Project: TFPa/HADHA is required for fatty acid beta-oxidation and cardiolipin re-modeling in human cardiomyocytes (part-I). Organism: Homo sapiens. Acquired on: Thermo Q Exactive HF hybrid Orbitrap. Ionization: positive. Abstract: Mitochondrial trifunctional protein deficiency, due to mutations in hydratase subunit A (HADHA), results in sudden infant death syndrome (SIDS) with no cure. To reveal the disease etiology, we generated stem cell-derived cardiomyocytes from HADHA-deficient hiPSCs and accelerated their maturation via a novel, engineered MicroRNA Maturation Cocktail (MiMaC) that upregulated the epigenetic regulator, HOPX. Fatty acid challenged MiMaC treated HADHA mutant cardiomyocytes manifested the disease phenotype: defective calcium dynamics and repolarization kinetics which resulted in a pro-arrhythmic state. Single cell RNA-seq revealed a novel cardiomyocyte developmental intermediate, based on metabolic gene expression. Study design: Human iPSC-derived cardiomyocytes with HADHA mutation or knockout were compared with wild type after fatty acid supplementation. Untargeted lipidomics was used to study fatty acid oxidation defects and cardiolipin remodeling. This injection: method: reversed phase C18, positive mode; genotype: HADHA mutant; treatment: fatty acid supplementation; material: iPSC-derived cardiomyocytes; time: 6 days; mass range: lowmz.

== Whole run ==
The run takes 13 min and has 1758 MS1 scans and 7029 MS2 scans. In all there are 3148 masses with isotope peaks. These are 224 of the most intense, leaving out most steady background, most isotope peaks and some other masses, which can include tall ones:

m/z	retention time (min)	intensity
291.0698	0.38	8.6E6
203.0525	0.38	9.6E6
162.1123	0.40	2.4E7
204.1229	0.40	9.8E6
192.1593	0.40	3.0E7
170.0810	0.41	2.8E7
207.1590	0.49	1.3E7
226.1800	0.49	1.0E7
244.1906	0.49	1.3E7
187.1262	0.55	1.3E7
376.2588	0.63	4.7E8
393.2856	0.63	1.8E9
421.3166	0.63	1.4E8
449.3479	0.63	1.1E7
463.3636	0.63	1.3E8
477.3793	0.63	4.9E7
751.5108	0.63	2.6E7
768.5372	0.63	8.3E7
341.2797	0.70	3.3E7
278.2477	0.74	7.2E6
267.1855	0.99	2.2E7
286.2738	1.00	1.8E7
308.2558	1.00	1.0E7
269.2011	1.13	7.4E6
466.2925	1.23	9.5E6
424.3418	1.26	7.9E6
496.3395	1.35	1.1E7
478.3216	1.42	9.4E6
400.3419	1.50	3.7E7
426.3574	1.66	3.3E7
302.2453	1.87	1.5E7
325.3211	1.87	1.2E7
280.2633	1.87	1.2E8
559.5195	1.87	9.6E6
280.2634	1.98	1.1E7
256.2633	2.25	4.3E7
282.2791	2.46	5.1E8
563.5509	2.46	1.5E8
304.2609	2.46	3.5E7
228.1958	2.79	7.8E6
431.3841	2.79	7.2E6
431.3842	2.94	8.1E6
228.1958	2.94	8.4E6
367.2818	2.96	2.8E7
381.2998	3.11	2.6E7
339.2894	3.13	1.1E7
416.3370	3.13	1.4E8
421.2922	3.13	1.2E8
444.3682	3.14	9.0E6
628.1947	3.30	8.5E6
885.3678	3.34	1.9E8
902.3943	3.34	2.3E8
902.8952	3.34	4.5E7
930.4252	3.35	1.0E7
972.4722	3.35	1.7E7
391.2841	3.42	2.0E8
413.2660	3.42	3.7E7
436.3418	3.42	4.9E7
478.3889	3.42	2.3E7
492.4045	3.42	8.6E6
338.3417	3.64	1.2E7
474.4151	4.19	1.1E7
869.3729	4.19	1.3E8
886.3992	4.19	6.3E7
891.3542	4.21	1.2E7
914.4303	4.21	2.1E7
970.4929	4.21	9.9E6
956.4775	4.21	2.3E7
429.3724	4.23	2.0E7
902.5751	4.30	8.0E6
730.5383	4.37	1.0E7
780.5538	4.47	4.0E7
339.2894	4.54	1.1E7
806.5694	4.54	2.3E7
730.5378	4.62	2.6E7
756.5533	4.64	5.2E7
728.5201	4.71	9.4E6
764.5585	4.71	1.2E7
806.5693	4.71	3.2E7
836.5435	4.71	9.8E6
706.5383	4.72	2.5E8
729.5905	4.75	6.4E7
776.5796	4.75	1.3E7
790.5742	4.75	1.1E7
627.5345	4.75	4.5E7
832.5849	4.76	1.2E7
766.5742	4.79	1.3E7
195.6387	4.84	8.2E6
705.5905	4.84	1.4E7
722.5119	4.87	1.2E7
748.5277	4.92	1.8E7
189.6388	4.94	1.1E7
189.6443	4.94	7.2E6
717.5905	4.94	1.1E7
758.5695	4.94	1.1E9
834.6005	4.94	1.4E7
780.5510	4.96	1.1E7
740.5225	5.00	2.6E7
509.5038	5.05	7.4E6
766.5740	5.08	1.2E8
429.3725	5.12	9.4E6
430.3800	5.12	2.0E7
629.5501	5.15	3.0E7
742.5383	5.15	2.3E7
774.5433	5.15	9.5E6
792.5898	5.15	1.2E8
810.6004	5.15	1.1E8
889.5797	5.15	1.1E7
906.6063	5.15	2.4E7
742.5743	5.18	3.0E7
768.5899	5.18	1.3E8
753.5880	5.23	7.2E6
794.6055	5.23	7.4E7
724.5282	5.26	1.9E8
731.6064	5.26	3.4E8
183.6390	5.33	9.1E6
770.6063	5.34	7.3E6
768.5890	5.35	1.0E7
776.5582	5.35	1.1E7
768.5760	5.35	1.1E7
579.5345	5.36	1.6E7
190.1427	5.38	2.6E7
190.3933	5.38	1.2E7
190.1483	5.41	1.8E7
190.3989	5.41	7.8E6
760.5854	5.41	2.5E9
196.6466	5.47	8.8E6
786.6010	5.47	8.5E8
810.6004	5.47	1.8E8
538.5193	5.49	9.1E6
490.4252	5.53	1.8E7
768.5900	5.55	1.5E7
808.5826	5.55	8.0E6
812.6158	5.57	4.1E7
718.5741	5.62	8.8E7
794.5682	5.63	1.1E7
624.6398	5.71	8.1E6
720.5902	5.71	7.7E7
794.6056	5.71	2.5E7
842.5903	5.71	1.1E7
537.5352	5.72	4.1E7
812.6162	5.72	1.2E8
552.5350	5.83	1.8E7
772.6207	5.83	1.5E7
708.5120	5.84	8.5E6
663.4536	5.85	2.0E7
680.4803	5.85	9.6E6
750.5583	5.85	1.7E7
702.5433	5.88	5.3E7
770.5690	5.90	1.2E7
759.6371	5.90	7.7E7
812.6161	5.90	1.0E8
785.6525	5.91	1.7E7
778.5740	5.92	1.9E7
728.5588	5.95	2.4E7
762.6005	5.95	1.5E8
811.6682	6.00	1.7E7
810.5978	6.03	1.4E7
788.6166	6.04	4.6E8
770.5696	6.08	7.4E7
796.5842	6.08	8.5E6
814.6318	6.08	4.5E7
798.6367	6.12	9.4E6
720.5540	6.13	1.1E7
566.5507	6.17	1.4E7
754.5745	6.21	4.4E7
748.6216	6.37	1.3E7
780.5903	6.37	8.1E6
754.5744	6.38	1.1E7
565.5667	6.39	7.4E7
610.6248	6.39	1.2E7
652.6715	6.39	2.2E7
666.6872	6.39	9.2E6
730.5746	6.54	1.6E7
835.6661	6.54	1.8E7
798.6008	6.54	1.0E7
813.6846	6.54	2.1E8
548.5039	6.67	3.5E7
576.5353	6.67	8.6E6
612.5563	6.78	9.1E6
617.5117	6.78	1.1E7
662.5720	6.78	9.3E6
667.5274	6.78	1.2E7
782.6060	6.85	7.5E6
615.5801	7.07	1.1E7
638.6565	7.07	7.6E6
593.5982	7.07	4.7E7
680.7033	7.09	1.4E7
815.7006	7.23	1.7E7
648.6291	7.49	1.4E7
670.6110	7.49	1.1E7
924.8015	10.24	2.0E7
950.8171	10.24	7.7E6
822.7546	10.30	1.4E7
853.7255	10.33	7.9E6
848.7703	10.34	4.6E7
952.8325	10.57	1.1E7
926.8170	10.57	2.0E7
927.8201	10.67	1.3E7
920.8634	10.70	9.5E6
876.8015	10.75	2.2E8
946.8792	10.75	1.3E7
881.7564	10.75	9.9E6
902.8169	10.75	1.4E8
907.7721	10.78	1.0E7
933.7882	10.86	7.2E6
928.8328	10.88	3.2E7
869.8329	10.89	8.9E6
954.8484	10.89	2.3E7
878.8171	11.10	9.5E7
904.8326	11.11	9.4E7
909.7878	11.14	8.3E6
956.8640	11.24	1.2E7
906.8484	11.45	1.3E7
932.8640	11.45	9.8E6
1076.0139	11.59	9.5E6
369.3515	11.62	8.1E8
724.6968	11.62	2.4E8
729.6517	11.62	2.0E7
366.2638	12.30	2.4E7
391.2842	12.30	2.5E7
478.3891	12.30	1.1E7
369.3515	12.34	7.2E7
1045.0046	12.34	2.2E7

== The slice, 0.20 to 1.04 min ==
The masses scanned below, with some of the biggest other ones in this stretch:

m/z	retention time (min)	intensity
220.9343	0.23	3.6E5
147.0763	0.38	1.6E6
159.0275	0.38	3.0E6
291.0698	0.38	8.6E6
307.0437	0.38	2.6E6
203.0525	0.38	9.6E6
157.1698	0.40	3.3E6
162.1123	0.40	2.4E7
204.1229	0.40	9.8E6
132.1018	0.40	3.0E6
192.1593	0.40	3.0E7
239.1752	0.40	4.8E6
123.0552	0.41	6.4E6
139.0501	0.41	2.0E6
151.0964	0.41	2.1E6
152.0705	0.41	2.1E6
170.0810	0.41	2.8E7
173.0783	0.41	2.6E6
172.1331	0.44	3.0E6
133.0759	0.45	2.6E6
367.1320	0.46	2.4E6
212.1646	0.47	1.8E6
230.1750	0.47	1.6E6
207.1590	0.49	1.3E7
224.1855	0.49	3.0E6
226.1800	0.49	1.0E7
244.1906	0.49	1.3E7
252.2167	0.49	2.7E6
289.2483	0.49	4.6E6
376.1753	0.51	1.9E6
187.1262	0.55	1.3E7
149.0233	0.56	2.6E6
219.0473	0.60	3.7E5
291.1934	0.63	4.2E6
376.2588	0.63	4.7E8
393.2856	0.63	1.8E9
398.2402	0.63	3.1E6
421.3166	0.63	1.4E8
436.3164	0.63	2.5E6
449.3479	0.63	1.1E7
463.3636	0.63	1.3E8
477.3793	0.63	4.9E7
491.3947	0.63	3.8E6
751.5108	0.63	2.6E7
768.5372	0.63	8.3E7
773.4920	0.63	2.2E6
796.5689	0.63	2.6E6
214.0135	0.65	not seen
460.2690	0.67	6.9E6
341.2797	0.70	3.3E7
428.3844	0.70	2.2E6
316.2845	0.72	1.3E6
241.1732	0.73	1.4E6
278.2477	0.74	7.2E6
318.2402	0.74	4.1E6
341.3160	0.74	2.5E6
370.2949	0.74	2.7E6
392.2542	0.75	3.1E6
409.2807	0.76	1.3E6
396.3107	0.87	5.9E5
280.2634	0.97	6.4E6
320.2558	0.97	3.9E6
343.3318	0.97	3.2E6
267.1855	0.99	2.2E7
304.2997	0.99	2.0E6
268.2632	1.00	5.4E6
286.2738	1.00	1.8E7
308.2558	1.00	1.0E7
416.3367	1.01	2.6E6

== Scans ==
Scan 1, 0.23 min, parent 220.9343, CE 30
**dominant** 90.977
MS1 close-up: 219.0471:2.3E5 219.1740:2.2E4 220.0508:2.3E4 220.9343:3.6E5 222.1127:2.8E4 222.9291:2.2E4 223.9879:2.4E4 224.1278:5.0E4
Likely inorganic or metal-containing ion.

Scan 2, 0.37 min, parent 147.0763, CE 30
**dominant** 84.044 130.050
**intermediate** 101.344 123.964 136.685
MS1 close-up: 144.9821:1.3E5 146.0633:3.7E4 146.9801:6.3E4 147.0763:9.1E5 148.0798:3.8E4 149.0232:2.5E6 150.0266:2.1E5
Likely Glutamine, NC(=O)CCC(N)C(=O)O (C5H10N2O3, [M+H]+).
Annotated peaks:
84.044 = C4H6NO+ (loss of CH5NO2)
130.050 = C5H8NO3+ (loss of NH3)
Ranked candidates for C5H10N2O3 [M+H]+:
Glutamine, NC(=O)CCC(N)C(=O)O 0.89
not listed 0.11

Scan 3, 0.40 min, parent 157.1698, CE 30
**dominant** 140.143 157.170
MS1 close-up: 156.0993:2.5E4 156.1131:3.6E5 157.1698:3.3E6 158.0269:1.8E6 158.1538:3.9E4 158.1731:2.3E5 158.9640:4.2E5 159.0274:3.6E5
Ion C9H21N2+, likely [M+H]+ of C9H20N2; structure open.
Annotated peaks:
140.143 = C9H18N+ (loss of NH3)
157.170 = C9H21N2+ (precursor)
Ranked candidates for C9H20N2 [M+H]+:
4-Amino-2,2,6,6-tetramethylpyridine, CC1(C)CC(N)CC(C)(C)N1 0.16
not listed 0.84

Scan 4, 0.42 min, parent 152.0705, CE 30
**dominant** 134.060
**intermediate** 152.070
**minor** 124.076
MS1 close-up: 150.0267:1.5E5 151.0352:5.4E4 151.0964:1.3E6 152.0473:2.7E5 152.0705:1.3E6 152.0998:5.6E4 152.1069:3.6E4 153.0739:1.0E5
The ion is C8H10NO2+.
Annotated peaks:
124.076 = C7H10NO+ (loss of CO)
134.060 = C8H8NO+ (loss of H2O)
152.070 = C8H10NO2+ (precursor)

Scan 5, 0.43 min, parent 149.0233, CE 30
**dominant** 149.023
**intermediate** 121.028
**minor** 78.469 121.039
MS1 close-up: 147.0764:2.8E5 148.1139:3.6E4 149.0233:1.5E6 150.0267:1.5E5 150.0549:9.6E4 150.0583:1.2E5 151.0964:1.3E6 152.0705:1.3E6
The ion is C8H5O3+.
Annotated peaks:
121.028 = C7H5O2+ (loss of CO)
149.023 = C8H5O3+ (precursor)

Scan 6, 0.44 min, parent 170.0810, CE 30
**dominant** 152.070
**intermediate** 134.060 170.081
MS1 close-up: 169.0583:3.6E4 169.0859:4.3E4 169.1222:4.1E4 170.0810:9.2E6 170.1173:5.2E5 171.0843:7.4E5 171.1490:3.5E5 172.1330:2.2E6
Ion C8H12NO3+, likely [M+H]+ of C8H11NO3; structure open.
Annotated peaks:
134.060 = C8H8NO+ (loss of 2 H2O)
152.070 = C8H10NO2+ (loss of H2O)
170.081 = C8H12NO3+ (precursor)
Ranked candidates for C8H11NO3 [M+H]+:
pyridoxine, Cc1ncc(CO)c(CO)c1O 0.32
not listed 0.68

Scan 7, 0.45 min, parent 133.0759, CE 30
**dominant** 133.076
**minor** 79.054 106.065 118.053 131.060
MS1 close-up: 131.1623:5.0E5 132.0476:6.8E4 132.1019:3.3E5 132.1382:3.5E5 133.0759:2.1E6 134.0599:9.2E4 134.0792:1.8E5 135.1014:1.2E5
Likely 5-Methylbenzimidazole, Cc1ccc2nc[nH]c2c1 (C8H8N2, [M+H]+).
Annotated peaks:
79.054 = C6H7+ (loss of C2H2N2)
106.065 = C7H8N+ (loss of HCN)
118.053 = C7H6N2+•
133.076 = C8H9N2+ (precursor)
Ranked candidates for C8H8N2 [M+H]+:
5-Methylbenzimidazole, Cc1ccc2nc[nH]c2c1 0.70
4-methyl-1H-benzimidazole, Cc1cccc2[nH]cnc12 0.08
not listed 0.22

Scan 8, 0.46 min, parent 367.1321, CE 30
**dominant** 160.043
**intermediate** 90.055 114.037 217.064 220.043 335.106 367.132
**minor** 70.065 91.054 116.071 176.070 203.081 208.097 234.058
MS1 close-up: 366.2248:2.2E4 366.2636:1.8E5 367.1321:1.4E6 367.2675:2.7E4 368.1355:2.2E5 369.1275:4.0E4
Likely COC(=O)C(NC(=O)Cc1ccccc1)C1NC(C(=O)O)C(C)(C)S1 (C17H22N2O5S, [M+H]+). Likely class: Carboxylic acids and derivatives.
Annotated peaks:
70.065 = C4H8N+
90.055 = C3H8NO2+
91.054 = C7H7+ benzyl/tropylium
114.037 = C5H8NS+
116.071 = C5H10NO2+
160.043 = C6H10NO2S+ from *C1NC(C(=O)O)C(C)(C)S1
176.070 = C10H10NO2+ (loss of C7H13NO3S)
203.081 = C11H11N2O2+ (loss of C6H12O3S)
208.097 = C11H14NO3+ from *C(NC(=O)Cc1ccccc1)C(=O)OC
220.043 = C11H10NO2S+ (loss of C6H13NO3)
234.058 = C12H12NO2S+ (loss of C5H11NO3)
335.106 = C16H19N2O4S+ (loss of CH4O)
367.132 = C17H23N2O5S+ (precursor)
Ranked candidates for C17H22N2O5S [M+H]+:
COC(=O)C(NC(=O)Cc1ccccc1)C1NC(C(=O)O)C(C)(C)S1 0.72
not listed 0.28

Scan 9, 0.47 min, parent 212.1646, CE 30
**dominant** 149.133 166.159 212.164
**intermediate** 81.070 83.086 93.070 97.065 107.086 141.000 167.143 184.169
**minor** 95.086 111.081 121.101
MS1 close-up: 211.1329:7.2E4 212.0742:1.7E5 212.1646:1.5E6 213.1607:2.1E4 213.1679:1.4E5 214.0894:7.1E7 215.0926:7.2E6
The ion is C12H22NO2+.
Annotated peaks:
81.070 = C6H9+ (loss of C6H13NO2)
83.086 = C6H11+ (loss of C6H11NO2)
93.070 = C7H9+ (loss of C5H13NO2)
95.086 = C7H11+ (loss of C5H11NO2)
97.065 = C6H9O+ (loss of C6H13NO)
107.086 = C8H11+ (loss of C4H11NO2)
111.081 = C7H11O+ (loss of C5H11NO)
121.101 = C9H13+ (loss of C3H9NO2)
149.133 = C11H17+ (loss of CH5NO2)
166.159 = C11H20N+ (loss of CH2O2)
167.143 = C11H19O+ (loss of CH3NO)
184.169 = C11H22NO+ (loss of CO)
212.164 = C12H22NO2+ (precursor)

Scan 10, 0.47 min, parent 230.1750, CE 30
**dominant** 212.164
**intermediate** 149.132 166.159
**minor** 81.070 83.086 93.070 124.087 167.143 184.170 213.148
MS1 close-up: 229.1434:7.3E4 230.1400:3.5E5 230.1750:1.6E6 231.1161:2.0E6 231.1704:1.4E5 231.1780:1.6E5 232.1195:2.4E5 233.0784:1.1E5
Ion C12H24NO3+, likely [M+H]+ of C12H23NO3; structure open. Likely class: Fatty Acyls.
Annotated peaks:
83.086 = C6H11+ (loss of C6H13NO3)
149.132 = C11H17+
166.159 = C11H20N+ (loss of CH2O2 + H2O)
167.143 = C11H19O+ (loss of CH5NO2)
184.170 = C11H22NO+ (loss of CH2O2)
212.164 = C12H22NO2+ (loss of H2O)
Ranked candidates for C12H23NO3 [M+H]+:
12-amino-12-oxododecanoic acid, NC(=O)CCCCCCCCCCC(=O)O (in silico) 0.21
not listed 0.79

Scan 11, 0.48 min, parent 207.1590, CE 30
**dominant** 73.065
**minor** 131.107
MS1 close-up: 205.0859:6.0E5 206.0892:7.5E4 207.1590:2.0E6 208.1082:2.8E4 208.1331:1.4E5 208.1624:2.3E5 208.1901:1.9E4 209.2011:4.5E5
Ion C10H23O4+, likely [M+H]+ of C10H22O4; structure open.
Annotated peaks:
73.065 = C4H9O+ (loss of C6H14O3)
131.107 = C7H15O2+ (loss of C3H8O2)
Ranked candidates for C10H22O4 [M+H]+:
COCC(C)OCC(C)OCC(C)O 0.44
2-[2-(2-methoxypropoxy)propoxy]propan-1-ol, COC(C)COC(C)COC(C)CO 0.04
not listed 0.52

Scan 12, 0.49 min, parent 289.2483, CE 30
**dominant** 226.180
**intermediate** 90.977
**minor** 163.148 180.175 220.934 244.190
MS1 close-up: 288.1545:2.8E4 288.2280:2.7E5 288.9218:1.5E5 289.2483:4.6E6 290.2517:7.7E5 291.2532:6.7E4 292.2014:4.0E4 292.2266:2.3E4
Ion formula probably C15H33N2O3+.
Annotated peaks:
180.175 = C12H22N+
226.180 = C13H24NO2+
244.190 = C13H26NO3+ (loss of C2H7N)

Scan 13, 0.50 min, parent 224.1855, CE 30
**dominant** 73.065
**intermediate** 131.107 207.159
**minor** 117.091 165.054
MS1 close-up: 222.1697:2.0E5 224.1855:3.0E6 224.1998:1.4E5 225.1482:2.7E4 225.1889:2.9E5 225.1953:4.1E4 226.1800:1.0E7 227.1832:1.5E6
Elutes with scan 11, and the two masses fit one molecule, C10H22O4, as [M+H]+ there and [M+NH4]+ here. So this ion is probably C10H26NO4+.
Annotated peaks:
73.065 = C4H9O+
117.091 = C6H13O2+
131.107 = C7H15O2+
207.159 = C10H23O4+ (loss of NH3)
Ranked candidates for C10H22O4 [M+NH4]+:
COCC(C)OCC(C)OCC(C)O 0.25
not listed 0.75

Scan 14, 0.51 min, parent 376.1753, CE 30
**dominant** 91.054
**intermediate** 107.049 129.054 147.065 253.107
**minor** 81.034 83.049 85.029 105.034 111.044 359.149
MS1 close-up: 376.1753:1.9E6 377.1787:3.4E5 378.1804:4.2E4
Ion C20H26NO6+, likely [M+NH4]+ of C20H22O6; structure open.
Annotated peaks:
81.034 = C5H5O+
83.049 = C5H7O+
85.029 = C4H5O2+
91.054 = C7H7+
105.034 = C7H5O+
107.049 = C7H7O+
111.044 = C6H7O2+
129.054 = C6H9O3+
147.065 = C6H11O4+
253.107 = C13H17O5+ (loss of C7H9NO)
359.149 = C20H23O6+ (loss of NH3)
Ranked candidates for C20H22O6 [M+NH4]+:
OCC(O)C1OC(c2ccccc2)OC2COC(c3ccccc3)OC21 0.13
OC1COC(c2ccccc2)OC1C(O)C1COC(c2ccccc2)O1 0.08
OCC1OC(c2ccccc2)OC2C(CO)OC(c3ccccc3)OC12 0.08
OC(C1COC(c2ccccc2)O1)C(O)C1COC(c2ccccc2)O1 0.07
OC1COC(c2ccccc2)OC(C2COC(c3ccccc3)O2)C1O 0.05
not listed 0.59

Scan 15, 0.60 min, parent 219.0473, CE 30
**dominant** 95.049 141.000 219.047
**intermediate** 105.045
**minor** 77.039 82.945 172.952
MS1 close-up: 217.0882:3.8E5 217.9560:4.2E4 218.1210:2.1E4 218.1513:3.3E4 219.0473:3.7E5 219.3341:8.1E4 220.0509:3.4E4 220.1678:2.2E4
Ion C12H11O2S+, likely [M+H]+ of C12H10O2S; structure open. Likely class: Benzene and substituted derivatives.
Annotated peaks:
77.039 = C6H5+ (loss of C6H6O2S)
95.049 = C6H7O+ (loss of C6H4OS)
141.000 = C6H5O2S+ (loss of C6H6)
219.047 = C12H11O2S+ (precursor)
Ranked candidates for C12H10O2S [M+H]+:
Diphenylsulfone, O=S(=O)(c1ccccc1)c1ccccc1 0.45
not listed 0.55

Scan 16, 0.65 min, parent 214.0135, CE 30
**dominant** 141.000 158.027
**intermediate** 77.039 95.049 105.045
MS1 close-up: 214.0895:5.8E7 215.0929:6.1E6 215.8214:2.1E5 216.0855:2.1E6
Ion formula probably C6H9NNaO4S+.
Annotated peaks:
77.039 = C6H5+
95.049 = C6H7O+ (loss of H2NNaO3S)
141.000 = C6H5O2S+
Ranked candidates for C6H9NO4S [M+Na]+:
2-(carboxymethyl)-1,3-thiazolidine-4-carboxylic acid, O=C(O)CC1NC(C(=O)O)CS1 0.18
2-methyl-1,3-thiazolidine-2,4-dicarboxylic acid, CC1(C(=O)O)NC(C(=O)O)CS1 0.11
thiomorpholine-3,5-dicarboxylic acid, O=C(O)C1CSCC(C(=O)O)N1 0.04
not listed 0.67

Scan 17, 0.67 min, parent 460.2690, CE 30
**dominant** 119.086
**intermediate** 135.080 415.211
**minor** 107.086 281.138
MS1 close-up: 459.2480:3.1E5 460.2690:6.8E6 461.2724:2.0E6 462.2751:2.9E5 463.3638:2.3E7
Formula only (level 4): ion C26H38NO6+; adduct uncertain.
Annotated peaks:
107.086 = C8H11+
119.086 = C9H11+
135.080 = C9H11O+
281.138 = C15H21O5+ (loss of C11H17NO)
415.211 = C24H31O6+ (loss of C2H7N)

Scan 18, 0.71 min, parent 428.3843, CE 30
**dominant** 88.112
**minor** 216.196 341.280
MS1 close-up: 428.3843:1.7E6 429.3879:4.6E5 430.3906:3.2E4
Best formula C24H49N3O3 as [M+H]+; not identified further.
Annotated peaks:
88.112 = C5H14N+
216.196 = C12H26NO2+
341.280 = C19H37N2O3+ (loss of C5H13N)

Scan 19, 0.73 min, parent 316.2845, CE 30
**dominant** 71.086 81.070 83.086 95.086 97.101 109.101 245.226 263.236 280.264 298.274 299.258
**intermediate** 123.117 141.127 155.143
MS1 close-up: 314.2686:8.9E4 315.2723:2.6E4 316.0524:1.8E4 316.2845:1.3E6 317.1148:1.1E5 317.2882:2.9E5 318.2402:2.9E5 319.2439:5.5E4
The ion is C18H38NO3+.
Annotated peaks:
71.086 = C5H11+
81.070 = C6H9+
83.086 = C6H11+
95.086 = C7H11+
97.101 = C7H13+
109.101 = C8H13+
123.117 = C9H15+
141.127 = C9H17O+ (loss of C9H21NO2)
155.143 = C10H19O+ (loss of C8H19NO2)
245.226 = C18H29+
263.236 = C18H31O+ (loss of 2 H2O + NH3)
280.264 = C18H34NO+ (loss of 2 H2O)
298.274 = C18H36NO2+ (loss of H2O)
299.258 = C18H35O3+ (loss of NH3)

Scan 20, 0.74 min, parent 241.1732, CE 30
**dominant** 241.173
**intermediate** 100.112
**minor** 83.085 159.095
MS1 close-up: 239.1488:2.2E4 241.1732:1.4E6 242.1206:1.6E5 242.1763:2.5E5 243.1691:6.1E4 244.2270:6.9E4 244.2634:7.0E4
Putatively N,N'-Dicyclohexylthiourea (C13H24N2S, [M+H]+): S=C(NC1CCCCC1)NC1CCCCC1.
Annotated peaks:
83.085 = C6H11+ from *C1CCCCC1
100.112 = C6H14N+ from *NC1CCCCC1
159.095 = C7H15N2S+ from *NC(=S)NC1CCCCC1
241.173 = C13H25N2S+ (precursor)

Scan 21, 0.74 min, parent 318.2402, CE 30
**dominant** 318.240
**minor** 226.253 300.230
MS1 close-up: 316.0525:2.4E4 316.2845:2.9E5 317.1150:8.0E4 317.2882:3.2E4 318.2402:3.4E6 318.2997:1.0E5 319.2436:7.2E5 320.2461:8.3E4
The ion is C18H33NNaO2+. This ion alone may not settle the call.
Annotated peaks:
226.253 = C15H32N+ (loss of C3HNaO2)
300.230 = C18H31NNaO+ (loss of H2O)
318.240 = C18H33NNaO2+ (precursor)

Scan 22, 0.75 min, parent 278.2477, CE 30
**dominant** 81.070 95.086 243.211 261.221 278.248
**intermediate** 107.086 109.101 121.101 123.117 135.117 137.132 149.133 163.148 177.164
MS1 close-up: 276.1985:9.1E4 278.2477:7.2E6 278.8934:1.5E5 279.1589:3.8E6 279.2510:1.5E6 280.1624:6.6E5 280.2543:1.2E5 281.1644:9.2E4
The ion is C18H32NO+.
Annotated peaks:
81.070 = C6H9+ (loss of C12H23NO)
95.086 = C7H11+ (loss of C11H21NO)
107.086 = C8H11+ (loss of C10H21NO)
109.101 = C8H13+ (loss of C10H19NO)
121.101 = C9H13+ (loss of C9H19NO)
123.117 = C9H15+ (loss of C9H17NO)
135.117 = C10H15+ (loss of C8H17NO)
137.132 = C10H17+ (loss of C8H15NO)
149.133 = C11H17+ (loss of C7H15NO)
163.148 = C12H19+ (loss of C6H13NO)
177.164 = C13H21+ (loss of C5H11NO)
243.211 = C18H27+ (loss of H2O + NH3)
261.221 = C18H29O+ (loss of NH3)
278.248 = C18H32NO+ (precursor)

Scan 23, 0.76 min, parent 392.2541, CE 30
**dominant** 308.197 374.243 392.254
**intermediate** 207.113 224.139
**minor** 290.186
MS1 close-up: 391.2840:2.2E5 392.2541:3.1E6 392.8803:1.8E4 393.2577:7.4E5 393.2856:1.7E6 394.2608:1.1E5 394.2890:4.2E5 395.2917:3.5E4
The ion is C21H34N3O4+.
Annotated peaks:
207.113 = C11H15N2O2+ (loss of C10H19NO2)
224.139 = C11H18N3O2+ (loss of C10H16O2)
290.186 = C16H24N3O2+ (loss of C5H10O2)
308.197 = C16H26N3O3+ (loss of C5H8O)
374.243 = C21H32N3O3+ (loss of H2O)
392.254 = C21H34N3O4+ (precursor)

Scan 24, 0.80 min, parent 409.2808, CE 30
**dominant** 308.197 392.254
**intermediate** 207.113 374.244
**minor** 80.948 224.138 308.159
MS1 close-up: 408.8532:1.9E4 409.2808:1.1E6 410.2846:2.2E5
Ion formula probably C21H37N4O4+.
Annotated peaks:
207.113 = C11H15N2O2+
308.197 = C16H26N3O3+ (loss of C5H11NO)
374.244 = C21H32N3O3+ (loss of H2O + NH3)
392.254 = C21H34N3O4+ (loss of NH3)

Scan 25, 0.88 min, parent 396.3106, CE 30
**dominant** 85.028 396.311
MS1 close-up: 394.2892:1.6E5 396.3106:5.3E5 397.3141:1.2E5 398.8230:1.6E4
The ion is C23H42NO4+. Likely class: Fatty Acyls.
Annotated peaks:
85.028 = C4H5O2+
396.311 = C23H42NO4+ (precursor)

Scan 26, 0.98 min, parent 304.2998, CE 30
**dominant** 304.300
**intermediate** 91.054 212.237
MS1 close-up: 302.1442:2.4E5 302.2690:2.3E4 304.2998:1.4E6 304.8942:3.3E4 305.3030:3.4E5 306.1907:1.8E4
The ion is C21H38N+. Likely class: Benzene and substituted derivatives.
Annotated peaks:
91.054 = C7H7+
212.237 = C14H30N+ (loss of C7H8)
304.300 = C21H38N+ (precursor)

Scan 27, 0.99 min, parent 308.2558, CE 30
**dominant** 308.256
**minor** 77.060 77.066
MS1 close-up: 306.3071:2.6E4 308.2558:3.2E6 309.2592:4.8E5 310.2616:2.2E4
Ion C17H35NNaO2+, likely [M+Na]+ of C17H35NO2; structure open. Likely class: Organooxygen compounds. This ion alone may not settle the call.
Annotated peaks:
77.060 = C3H9O2+
308.256 = C17H35NNaO2+ (precursor)

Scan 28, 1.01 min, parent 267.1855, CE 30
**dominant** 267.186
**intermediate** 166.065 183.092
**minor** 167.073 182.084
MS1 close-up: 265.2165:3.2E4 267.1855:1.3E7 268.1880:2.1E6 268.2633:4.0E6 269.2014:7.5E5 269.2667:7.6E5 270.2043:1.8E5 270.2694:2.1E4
The ion is C18H23N2+.
Annotated peaks:
166.065 = C12H8N+ (loss of C6H15N)
183.092 = C12H11N2+ (loss of C6H12)
267.186 = C18H23N2+ (precursor)
Ranked candidates for C18H22N2 [M+H]+:
CC(C)CC(C)N=C1C=CC(=Nc2ccccc2)C=C1 0.30
CCC(C)C(C)N=C1C=CC(=Nc2ccccc2)C=C1 0.04
not listed 0.66

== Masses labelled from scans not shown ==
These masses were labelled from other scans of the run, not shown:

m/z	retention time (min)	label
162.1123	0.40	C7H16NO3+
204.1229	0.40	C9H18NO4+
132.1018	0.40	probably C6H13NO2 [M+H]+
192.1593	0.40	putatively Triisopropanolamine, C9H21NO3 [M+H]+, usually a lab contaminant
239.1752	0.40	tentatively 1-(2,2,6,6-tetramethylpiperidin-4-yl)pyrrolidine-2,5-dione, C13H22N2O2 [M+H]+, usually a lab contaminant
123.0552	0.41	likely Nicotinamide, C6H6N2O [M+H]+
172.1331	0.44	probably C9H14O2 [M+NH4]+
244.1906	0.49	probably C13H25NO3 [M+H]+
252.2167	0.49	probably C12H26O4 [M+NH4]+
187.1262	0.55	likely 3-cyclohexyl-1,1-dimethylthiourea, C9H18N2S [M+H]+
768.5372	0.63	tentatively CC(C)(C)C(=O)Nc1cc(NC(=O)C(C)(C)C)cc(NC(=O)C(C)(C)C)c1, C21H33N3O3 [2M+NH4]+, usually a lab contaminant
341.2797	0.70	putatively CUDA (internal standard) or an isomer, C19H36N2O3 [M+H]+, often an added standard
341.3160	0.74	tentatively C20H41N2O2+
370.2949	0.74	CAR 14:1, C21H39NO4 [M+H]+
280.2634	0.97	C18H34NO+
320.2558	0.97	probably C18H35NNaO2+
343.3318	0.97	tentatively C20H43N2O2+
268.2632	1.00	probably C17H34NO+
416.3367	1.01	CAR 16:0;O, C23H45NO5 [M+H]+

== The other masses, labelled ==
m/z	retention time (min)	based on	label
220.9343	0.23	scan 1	probably an inorganic or metal-containing ion
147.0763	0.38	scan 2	likely Glutamine, C5H10N2O3 [M+H]+
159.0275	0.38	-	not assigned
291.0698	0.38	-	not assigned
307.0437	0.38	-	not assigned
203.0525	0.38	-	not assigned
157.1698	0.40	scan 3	probably C9H20N2 [M+H]+
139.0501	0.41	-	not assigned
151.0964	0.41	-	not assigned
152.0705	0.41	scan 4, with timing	probably [M+H-H2O]+ of the molecule that gives 170.0810 (C8H11NO3)
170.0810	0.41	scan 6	probably C8H11NO3 [M+H]+
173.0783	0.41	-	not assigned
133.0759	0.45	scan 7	likely 5-Methylbenzimidazole, C8H8N2 [M+H]+
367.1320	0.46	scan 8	likely COC(=O)C(NC(=O)Cc1ccccc1)C1NC(C(=O)O)C(C)(C)S1, C17H22N2O5S [M+H]+
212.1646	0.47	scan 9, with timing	probably [M+H-H2O]+ of the molecule that gives 230.1750 (C12H23NO3)
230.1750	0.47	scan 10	probably C12H23NO3 [M+H]+
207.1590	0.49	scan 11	probably C10H22O4 [M+H]+
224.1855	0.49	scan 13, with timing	probably [M+NH4]+ of the molecule that gives 207.1590 (C10H22O4)
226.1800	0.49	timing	probably [M+H-H2O]+ of the molecule that gives 244.1906 (C13H25NO3)
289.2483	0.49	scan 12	tentatively C15H33N2O3+
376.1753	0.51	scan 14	probably C20H22O6 [M+NH4]+
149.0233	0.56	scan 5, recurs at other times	C8H5O3+ (perhaps background, or a peak's tail)
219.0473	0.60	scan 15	probably C12H10O2S [M+H]+
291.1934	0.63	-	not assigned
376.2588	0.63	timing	probably [M+H]+ of the molecule that gives 768.5372 (C21H33N3O3), usually a lab contaminant
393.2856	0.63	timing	probably [M+NH4]+ of the molecule that gives 768.5372 (C21H33N3O3), usually a lab contaminant
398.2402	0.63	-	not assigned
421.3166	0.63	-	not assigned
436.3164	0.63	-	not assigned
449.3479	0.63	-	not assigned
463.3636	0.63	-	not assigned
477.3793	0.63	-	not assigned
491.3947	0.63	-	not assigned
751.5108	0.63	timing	probably [2M+H]+ of the molecule that gives 768.5372 (C21H33N3O3), usually a lab contaminant
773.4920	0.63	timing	probably [2M+Na]+ of the molecule that gives 768.5372 (C21H33N3O3), usually a lab contaminant
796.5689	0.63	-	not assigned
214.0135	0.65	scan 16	tentatively C6H9NNaO4S+ (not in the survey scan, so doubtful)
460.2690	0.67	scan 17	C26H38NO6+
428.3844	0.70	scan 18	probably C24H49N3O3 [M+H]+
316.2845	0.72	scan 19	C18H38NO3+
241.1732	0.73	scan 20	putatively N,N'-Dicyclohexylthiourea, C13H24N2S [M+H]+, usually a lab contaminant
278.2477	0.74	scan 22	C18H32NO+
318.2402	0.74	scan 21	probably C18H33NNaO2+
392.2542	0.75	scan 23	C21H34N3O4+
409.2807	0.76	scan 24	tentatively C21H37N4O4+
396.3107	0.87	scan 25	C23H42NO4+
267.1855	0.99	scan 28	C18H23N2+
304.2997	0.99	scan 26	C21H38N+
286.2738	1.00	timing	probably [M+H]+ of the molecule that gives 308.2558 (C17H35NO2)
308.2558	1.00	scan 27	probably C17H35NO2 [M+Na]+

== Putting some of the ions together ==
- At 0.41 min, 2 masses probably come from one molecule, C8H11NO3: 170.0810 [M+H]+ and 152.0705 [M+H-H2O]+.
- At 0.47 min, 2 masses probably come from one molecule, C12H23NO3: 230.1750 [M+H]+ and 212.1646 [M+H-H2O]+.
- At 0.49 min, 2 masses probably come from one molecule, C10H22O4: 207.1590 [M+H]+ and 224.1855 [M+NH4]+.
- At 0.49 min, 2 masses probably come from one molecule, C13H25NO3: 244.1906 [M+H]+ and 226.1800 [M+H-H2O]+.
- At 0.63 min, 5 masses probably come from one molecule, tentatively CC(C)(C)C(=O)Nc1cc(NC(=O)C(C)(C)C)cc(NC(=O)C(C)(C)C)c1 (C21H33N3O3), usually a lab contaminant: 768.5372 [2M+NH4]+, 376.2588 [M+H]+, 393.2856 [M+NH4]+, 751.5108 [2M+H]+ and 773.4920 [2M+Na]+.
- At 1.00 min, 2 masses probably come from one molecule, C17H35NO2: 308.2558 [M+Na]+ and 286.2738 [M+H]+.